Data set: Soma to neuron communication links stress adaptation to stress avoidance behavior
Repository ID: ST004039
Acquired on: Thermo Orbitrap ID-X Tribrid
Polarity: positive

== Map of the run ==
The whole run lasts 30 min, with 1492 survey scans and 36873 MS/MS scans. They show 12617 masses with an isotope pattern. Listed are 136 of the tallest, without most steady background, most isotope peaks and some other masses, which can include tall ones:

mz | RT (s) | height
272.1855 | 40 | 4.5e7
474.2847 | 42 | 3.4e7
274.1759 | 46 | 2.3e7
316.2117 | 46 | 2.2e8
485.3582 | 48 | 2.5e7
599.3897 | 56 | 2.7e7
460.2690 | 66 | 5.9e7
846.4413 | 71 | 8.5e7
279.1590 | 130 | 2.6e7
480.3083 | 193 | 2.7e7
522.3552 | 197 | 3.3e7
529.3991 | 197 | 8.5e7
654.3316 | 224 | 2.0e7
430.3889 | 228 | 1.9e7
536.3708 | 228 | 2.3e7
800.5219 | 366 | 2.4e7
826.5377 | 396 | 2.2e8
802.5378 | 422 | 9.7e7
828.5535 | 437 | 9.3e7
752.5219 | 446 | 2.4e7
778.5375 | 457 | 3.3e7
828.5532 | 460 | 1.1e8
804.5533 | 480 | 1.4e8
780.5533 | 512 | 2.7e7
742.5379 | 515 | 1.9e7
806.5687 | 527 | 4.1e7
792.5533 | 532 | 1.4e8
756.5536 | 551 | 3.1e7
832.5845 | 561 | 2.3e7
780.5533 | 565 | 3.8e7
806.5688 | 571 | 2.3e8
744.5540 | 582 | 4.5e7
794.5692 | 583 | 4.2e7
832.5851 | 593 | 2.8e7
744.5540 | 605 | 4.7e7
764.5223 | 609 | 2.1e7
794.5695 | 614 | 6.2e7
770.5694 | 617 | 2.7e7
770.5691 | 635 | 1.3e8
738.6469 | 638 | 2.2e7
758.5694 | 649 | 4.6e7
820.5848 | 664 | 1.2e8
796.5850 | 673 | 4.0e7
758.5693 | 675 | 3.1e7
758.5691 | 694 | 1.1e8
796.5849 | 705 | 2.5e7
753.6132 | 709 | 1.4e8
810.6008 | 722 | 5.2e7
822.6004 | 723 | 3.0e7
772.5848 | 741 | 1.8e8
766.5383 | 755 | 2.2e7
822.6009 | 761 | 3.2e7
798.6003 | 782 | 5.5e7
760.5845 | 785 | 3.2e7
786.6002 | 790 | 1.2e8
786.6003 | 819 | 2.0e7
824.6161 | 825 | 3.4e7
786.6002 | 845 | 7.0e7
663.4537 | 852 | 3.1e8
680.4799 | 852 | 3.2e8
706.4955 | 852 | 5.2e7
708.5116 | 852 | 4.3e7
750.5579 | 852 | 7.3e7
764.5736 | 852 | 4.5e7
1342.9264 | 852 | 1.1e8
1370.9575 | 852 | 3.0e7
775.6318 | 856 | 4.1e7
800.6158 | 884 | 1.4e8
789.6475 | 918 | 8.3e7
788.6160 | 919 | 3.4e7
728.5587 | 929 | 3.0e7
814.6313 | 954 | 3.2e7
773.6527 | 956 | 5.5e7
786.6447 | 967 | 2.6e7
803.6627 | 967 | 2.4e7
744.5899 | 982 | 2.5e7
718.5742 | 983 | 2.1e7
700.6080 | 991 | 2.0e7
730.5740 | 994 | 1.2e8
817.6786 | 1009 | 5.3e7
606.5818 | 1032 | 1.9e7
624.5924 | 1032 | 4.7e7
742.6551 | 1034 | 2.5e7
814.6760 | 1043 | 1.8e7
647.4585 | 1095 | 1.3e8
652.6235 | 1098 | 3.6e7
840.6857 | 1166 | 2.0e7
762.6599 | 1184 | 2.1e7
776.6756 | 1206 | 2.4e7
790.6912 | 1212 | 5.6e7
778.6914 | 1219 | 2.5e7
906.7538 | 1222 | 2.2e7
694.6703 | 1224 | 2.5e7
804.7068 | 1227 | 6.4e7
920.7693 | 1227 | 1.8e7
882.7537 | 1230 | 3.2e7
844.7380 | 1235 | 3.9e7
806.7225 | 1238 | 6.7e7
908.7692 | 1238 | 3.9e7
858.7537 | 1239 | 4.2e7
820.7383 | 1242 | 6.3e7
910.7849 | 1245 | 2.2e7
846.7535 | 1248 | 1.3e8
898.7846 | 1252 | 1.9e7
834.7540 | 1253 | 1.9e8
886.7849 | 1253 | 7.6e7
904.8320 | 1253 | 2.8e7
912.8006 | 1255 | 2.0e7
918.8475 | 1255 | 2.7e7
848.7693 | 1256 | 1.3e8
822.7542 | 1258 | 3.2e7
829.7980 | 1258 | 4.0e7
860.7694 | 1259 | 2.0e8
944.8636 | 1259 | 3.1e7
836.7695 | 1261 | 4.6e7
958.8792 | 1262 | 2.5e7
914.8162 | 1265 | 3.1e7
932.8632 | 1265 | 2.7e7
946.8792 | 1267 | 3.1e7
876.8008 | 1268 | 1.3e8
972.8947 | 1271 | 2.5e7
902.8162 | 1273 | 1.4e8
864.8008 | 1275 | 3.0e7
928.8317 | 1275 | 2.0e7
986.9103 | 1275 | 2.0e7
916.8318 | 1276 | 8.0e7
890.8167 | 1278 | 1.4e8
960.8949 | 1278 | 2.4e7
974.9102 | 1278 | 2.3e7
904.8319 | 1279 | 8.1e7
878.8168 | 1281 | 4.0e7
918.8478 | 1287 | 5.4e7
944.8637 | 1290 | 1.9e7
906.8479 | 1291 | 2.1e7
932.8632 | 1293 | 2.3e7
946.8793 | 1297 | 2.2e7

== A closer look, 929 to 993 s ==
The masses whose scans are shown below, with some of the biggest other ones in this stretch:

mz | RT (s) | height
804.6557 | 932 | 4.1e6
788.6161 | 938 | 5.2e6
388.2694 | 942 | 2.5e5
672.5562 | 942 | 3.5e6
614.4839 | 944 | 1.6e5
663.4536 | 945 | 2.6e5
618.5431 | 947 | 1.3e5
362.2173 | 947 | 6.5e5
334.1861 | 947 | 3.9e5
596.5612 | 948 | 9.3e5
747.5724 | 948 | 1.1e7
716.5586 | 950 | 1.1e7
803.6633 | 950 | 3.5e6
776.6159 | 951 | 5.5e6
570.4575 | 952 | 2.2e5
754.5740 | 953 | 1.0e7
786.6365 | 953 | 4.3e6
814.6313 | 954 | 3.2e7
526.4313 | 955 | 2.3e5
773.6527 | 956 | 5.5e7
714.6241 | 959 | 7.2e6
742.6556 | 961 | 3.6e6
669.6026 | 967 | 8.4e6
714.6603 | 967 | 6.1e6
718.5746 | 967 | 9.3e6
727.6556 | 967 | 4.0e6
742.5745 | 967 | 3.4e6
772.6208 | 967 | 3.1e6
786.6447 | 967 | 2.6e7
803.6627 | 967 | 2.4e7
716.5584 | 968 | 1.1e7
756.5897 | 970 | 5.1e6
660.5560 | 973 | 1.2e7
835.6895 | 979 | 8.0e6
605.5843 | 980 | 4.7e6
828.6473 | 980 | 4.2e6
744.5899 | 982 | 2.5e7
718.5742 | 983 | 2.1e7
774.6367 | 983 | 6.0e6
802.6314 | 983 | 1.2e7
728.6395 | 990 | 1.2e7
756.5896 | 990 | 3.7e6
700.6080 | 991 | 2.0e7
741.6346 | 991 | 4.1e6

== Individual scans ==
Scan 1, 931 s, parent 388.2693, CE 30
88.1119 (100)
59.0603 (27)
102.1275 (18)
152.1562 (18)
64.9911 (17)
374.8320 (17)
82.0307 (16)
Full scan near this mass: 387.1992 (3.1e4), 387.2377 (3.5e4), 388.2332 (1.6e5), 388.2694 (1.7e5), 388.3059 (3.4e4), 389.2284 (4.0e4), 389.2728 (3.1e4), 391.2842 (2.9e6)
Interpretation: By mass alone: 102.1275 C6H16N+, 88.1119 C5H14N+, 59.0603 C2H7N2+. Ranked ion formulas (unconfirmed): C20H38NO6+, score 0.39. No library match. The spectrum may be mixed.

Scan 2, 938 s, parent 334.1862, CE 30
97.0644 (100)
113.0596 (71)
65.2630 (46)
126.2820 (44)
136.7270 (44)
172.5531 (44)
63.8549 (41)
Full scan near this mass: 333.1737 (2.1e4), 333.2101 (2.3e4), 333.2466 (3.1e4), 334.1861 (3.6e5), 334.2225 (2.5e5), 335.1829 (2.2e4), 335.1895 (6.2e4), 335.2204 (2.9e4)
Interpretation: Composition C15H28NO7+; not identified further. A better scan would help confirm this. Some main peaks are unassigned, so the spectrum may be mixed.

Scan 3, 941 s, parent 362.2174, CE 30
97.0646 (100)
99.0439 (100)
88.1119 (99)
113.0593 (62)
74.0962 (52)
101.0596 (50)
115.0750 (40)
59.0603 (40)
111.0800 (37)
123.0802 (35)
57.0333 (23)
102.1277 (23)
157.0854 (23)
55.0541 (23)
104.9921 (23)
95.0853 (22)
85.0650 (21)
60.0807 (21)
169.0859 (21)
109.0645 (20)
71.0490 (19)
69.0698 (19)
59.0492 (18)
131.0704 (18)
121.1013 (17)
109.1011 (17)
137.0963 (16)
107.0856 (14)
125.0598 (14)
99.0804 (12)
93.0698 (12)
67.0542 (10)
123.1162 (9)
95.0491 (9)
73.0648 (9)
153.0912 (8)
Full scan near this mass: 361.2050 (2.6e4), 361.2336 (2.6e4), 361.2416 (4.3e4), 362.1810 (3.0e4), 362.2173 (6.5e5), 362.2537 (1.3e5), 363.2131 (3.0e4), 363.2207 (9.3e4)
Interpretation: Best ion formula, uncertain: C17H32NO7+.
Annotated peaks:
  55.0541 C4H7+
  57.0333 C3H5O+
  59.0492 C3H7O+
  67.0542 C5H7+
  69.0698 C5H9+
  71.0490 C4H7O+
  73.0648 C4H9O+
  85.0650 C5H9O+
  93.0698 C7H9+
  95.0491 C6H7O+
  95.0853 C7H11+
  97.0646 C6H9O+
  99.0439 C5H7O2+
  99.0804 C6H11O+
  101.0596 C5H9O2+
  107.0856 C8H11+
  109.0645 C7H9O+
  109.1011 C8H13+
  111.0800 C7H11O+
  113.0593 C6H9O2+
  115.0750 C6H11O2+
  121.1013 C9H13+
  123.0802 C8H11O+
  123.1162 C9H15+
  125.0598 C7H9O2+
  131.0704 C6H11O3+
  137.0963 C9H13O+
  153.0912 C9H13O2+
  157.0854 C8H13O3+
  169.0859 C9H13O3+

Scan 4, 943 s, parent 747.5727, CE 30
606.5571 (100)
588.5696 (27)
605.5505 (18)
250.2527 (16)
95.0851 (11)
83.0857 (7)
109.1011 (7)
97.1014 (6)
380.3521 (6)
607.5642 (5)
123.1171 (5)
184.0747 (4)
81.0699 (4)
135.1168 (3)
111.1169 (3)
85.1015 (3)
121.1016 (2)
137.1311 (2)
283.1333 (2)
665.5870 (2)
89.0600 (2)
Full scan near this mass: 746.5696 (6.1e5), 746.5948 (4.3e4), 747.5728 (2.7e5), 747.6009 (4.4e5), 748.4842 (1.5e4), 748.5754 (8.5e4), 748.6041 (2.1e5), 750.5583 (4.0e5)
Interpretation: Probably PE 36:1, C41H80NO8P, as [M+H]+. What was isolated is the M+1 isotope of that ion. The spectrum may be mixed.

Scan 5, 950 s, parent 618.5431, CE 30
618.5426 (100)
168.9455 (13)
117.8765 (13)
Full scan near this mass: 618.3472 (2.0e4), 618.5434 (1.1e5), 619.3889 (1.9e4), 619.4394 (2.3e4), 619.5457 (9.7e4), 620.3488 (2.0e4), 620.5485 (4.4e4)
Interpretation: Best ion formula, uncertain: C37H73NNaO4+. This ion alone may not settle the call.

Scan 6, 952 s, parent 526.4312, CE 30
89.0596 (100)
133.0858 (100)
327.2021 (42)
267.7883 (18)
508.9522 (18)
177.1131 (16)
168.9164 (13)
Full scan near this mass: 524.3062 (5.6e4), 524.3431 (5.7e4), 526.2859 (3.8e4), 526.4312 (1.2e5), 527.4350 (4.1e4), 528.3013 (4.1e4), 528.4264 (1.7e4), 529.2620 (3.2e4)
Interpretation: Likely formula C27H56O8 ([M+NH4]+, ion C27H60NO8+). Likely class: Organooxygen compounds.
Possible structures for C27H56O8 [M+NH4]+ (probability):
  19% CCCCCCCCCCCCCOCCOCCOCCOCCOCCOCCOCCO
  10% CCCCCCCCCCCC(C)OCCOCCOCCOCCOCCOCCOCCO (in silico)
  71% not listed

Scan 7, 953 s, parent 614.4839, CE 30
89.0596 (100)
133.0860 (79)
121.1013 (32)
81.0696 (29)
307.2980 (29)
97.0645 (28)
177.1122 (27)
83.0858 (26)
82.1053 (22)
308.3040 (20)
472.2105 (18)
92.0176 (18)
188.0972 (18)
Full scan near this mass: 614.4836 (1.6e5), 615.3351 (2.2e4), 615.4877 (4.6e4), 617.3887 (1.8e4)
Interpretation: Likely formula C31H64O10 ([M+NH4]+, ion C31H68NO10+).
Possible structures for C31H64O10 [M+NH4]+ (probability):
  46% CCCCCCCCCCCCCOCCOCCOCCOCCOCCOCCOCCOCCOCCO
  54% not listed
Annotated peaks:
  81.0696 C6H9+
  83.0858 C6H11+
  89.0596 C4H9O2+
  97.0645 C6H9O+
  121.1013 C9H13+
  133.0860 C6H13O3+
  177.1122 C8H17O4+
  307.2980 C21H39O+

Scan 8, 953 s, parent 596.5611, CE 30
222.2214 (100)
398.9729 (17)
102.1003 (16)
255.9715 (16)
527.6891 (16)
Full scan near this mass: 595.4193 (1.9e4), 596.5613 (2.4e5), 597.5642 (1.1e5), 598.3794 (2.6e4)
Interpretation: Composition C37H74NO4+; not identified further.
Annotated peaks:
  222.2214 C15H28N+

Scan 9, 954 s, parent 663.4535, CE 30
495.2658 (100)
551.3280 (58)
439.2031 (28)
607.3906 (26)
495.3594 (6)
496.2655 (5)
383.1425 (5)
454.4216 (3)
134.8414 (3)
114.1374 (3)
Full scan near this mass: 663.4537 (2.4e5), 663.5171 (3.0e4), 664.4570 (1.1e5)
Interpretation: Level 2: Tris(2,4-di-tert-butylphenyl)phosphate | C42H63O4P | [M+H]+ | c1cc(OP(=O)(Oc2ccc(C(C)(C)C)cc2C(C)(C)C)Oc2ccc(C(C)(C)C)cc2C(C)(C)C)c(C(C)(C)C)cc1C(C)(C)C Isomers are not excluded.
Annotated peaks:
  439.2031 C26H32O4P+
  495.2658 C30H40O4P+
  551.3280 C34H48O4P+
  607.3906 C38H56O4P+ (loss of C4H8)

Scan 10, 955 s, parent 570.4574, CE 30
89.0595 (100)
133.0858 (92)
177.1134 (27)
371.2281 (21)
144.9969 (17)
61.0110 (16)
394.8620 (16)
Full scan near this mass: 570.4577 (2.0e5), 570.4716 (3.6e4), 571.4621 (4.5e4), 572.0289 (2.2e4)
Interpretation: Likely formula C29H60O9 ([M+NH4]+, ion C29H64NO9+). Likely class: Organooxygen compounds.
Possible structures for C29H60O9 [M+NH4]+ (probability):
  26% CCCCCCCCCCCC(C)OCCOCCOCCOCCOCCOCCOCCOCCO
  14% CCCCCCCCCCCCCOCCOCCOCCOCCOCCOCCOCCOCCO
  4% CCCCCCCCCCC(CC)OCCOCCOCCOCCOCCOCCOCCOCCO (in silico)
  3% CCCCCCC(CCCCCC)OCCOCCOCCOCCOCCOCCOCCOCCO (in silico)
  53% not listed
Annotated peaks:
  89.0595 C4H9O2+
  133.0858 C6H13O3+

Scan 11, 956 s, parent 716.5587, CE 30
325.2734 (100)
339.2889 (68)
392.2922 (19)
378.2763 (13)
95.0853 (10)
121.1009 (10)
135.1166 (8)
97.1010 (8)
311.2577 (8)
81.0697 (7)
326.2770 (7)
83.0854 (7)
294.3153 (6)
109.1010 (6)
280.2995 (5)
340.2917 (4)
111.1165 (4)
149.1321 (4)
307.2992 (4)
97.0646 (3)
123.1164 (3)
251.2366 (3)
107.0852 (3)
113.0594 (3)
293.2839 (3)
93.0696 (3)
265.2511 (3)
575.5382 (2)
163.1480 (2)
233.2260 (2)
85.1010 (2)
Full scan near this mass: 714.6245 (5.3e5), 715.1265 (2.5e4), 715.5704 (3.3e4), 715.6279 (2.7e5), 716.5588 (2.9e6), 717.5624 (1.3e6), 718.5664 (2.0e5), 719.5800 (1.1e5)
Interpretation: Likely formula C40H78NO7P ([M+H]+, ion C40H79NO7P+). Likely class: Glycerophospholipids.
Annotated peaks:
  81.0697 C6H9+
  83.0854 C6H11+
  95.0853 C7H11+
  97.1010 C7H13+
  109.1010 C8H13+
  111.1165 C8H15+
  121.1009 C9H13+
  135.1166 C10H15+
  149.1321 C11H17+
  280.2995 C19H38N+
  294.3153 C20H40N+
  307.2992 C21H39O+
  311.2577 C19H35O3+
  325.2734 C20H37O3+
  339.2889 C21H39O3+
  378.2763 C19H41NO4P+
  392.2922 C20H43NO4P+

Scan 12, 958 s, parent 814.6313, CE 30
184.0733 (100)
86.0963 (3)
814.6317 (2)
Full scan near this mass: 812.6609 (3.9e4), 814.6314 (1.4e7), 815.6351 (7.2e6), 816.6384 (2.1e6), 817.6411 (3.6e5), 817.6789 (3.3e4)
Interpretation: Likely formula C46H88NO8P ([M+H]+, ion C46H89NO8P+). Likely class: Glycerophospholipids.
Annotated peaks:
  184.0733 C5H15NO4P+
  814.6317 C46H89NO8P+ (precursor)

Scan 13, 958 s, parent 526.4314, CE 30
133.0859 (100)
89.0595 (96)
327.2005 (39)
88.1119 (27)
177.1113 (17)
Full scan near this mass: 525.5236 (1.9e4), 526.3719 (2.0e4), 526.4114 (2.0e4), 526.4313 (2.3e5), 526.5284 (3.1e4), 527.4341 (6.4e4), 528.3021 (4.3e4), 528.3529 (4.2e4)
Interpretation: Composition C27H60NO8+; not identified further. Likely class: Organooxygen compounds.
Annotated peaks:
  327.2005 C14H31O8+

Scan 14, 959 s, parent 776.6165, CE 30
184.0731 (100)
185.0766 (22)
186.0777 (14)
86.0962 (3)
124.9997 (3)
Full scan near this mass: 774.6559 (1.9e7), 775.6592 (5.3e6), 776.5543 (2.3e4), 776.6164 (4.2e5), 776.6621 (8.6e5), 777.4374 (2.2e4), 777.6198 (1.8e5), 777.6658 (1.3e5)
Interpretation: Likely formula C43H86NO8P ([M+H]+, ion C43H87NO8P+).
Annotated peaks:
  184.0731 C5H15NO4P+

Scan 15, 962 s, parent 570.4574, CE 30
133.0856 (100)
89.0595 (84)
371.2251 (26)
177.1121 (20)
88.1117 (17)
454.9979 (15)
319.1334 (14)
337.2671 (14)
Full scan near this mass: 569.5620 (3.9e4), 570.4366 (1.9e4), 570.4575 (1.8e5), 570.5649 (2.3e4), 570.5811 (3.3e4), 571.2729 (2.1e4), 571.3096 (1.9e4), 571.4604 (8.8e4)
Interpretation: Likely formula C29H60O9 ([M+NH4]+, ion C29H64NO9+). Likely class: Organooxygen compounds.
Possible structures for C29H60O9 [M+NH4]+ (probability):
  26% CCCCCCCCCCCC(C)OCCOCCOCCOCCOCCOCCOCCOCCO
  14% CCCCCCCCCCCCCOCCOCCOCCOCCOCCOCCOCCOCCO
  4% CCCCCCCCCCC(CC)OCCOCCOCCOCCOCCOCCOCCOCCO (in silico)
  3% CCCCCCC(CCCCCC)OCCOCCOCCOCCOCCOCCOCCOCCO (in silico)
  53% not listed
Annotated peaks:
  89.0595 C4H9O2+
  133.0856 C6H13O3+
  177.1121 C8H17O4+

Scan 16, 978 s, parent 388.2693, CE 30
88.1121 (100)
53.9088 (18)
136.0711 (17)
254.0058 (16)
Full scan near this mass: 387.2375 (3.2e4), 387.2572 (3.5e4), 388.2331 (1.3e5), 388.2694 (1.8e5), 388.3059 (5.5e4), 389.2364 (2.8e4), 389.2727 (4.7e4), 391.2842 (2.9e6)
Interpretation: Best ion formula, uncertain: C20H38NO6+. The spectrum may be mixed.
Possible structures for C20H34O6 [M+NH4]+ (probability):
  14% TXB2, CCCCCC(O)C=CC1OC(O)CC(O)C1CC=CCCCC(=O)O
  86% not listed
Annotated peaks:
  88.1121 C5H14N+

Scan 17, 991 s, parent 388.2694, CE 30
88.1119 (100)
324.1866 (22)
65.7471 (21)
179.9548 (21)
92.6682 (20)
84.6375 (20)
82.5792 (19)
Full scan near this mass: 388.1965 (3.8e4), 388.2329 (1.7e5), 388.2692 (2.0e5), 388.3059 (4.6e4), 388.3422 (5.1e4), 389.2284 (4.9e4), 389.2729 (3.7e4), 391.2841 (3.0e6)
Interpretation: Best ion formula, uncertain: C20H38NO6+. Some main peaks are unassigned, so the spectrum may be mixed. The spectrum may be mixed.

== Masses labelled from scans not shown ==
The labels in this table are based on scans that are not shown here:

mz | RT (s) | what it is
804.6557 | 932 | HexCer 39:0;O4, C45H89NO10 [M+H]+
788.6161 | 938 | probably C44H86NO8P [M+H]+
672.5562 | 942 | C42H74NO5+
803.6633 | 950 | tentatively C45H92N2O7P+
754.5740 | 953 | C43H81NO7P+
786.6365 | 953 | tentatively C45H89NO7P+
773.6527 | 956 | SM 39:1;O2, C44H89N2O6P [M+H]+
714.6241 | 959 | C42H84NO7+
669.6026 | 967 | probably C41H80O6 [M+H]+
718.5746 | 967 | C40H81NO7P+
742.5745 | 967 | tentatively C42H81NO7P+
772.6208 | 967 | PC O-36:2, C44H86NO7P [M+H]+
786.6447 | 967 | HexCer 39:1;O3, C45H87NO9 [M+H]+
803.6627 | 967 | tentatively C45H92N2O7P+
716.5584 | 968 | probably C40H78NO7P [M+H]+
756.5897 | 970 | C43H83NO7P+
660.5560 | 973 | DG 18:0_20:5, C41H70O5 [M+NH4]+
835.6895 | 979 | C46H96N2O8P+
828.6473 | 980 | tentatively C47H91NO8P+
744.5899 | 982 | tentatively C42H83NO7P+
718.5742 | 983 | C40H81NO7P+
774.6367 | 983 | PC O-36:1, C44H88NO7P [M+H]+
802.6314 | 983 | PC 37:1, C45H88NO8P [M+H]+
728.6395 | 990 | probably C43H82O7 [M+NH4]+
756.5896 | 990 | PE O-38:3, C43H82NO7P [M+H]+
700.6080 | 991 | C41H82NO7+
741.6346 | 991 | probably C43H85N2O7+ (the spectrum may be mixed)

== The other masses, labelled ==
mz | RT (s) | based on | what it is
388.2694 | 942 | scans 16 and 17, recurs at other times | tentatively C20H38NO6+ (the spectrum may be mixed) (perhaps background, or a peak's tail)
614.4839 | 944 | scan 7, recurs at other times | probably C31H64O10 [M+NH4]+ (perhaps background, or a peak's tail)
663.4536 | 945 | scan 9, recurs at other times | putatively Tris(2,4-di-tert-butylphenyl)phosphate, C42H63O4P [M+H]+, usually a lab contaminant (perhaps background, or a peak's tail)
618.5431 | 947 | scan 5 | tentatively C37H73NNaO4+
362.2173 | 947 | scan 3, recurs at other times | tentatively C17H32NO7+ (perhaps background, or a peak's tail)
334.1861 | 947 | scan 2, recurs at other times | probably C15H28NO7+ (the spectrum may be mixed) (perhaps background, or a peak's tail)
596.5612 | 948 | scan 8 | C37H74NO4+
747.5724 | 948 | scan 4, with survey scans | probably an isotope peak of 746.5690
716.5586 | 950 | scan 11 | probably C40H78NO7P [M+H]+
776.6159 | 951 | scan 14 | probably C43H86NO8P [M+H]+
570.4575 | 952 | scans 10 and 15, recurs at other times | probably C29H60O9 [M+NH4]+ (perhaps background, or a peak's tail)
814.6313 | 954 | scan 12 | probably C46H88NO8P [M+H]+
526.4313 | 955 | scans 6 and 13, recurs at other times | probably C27H56O8 [M+NH4]+ (perhaps background, or a peak's tail)
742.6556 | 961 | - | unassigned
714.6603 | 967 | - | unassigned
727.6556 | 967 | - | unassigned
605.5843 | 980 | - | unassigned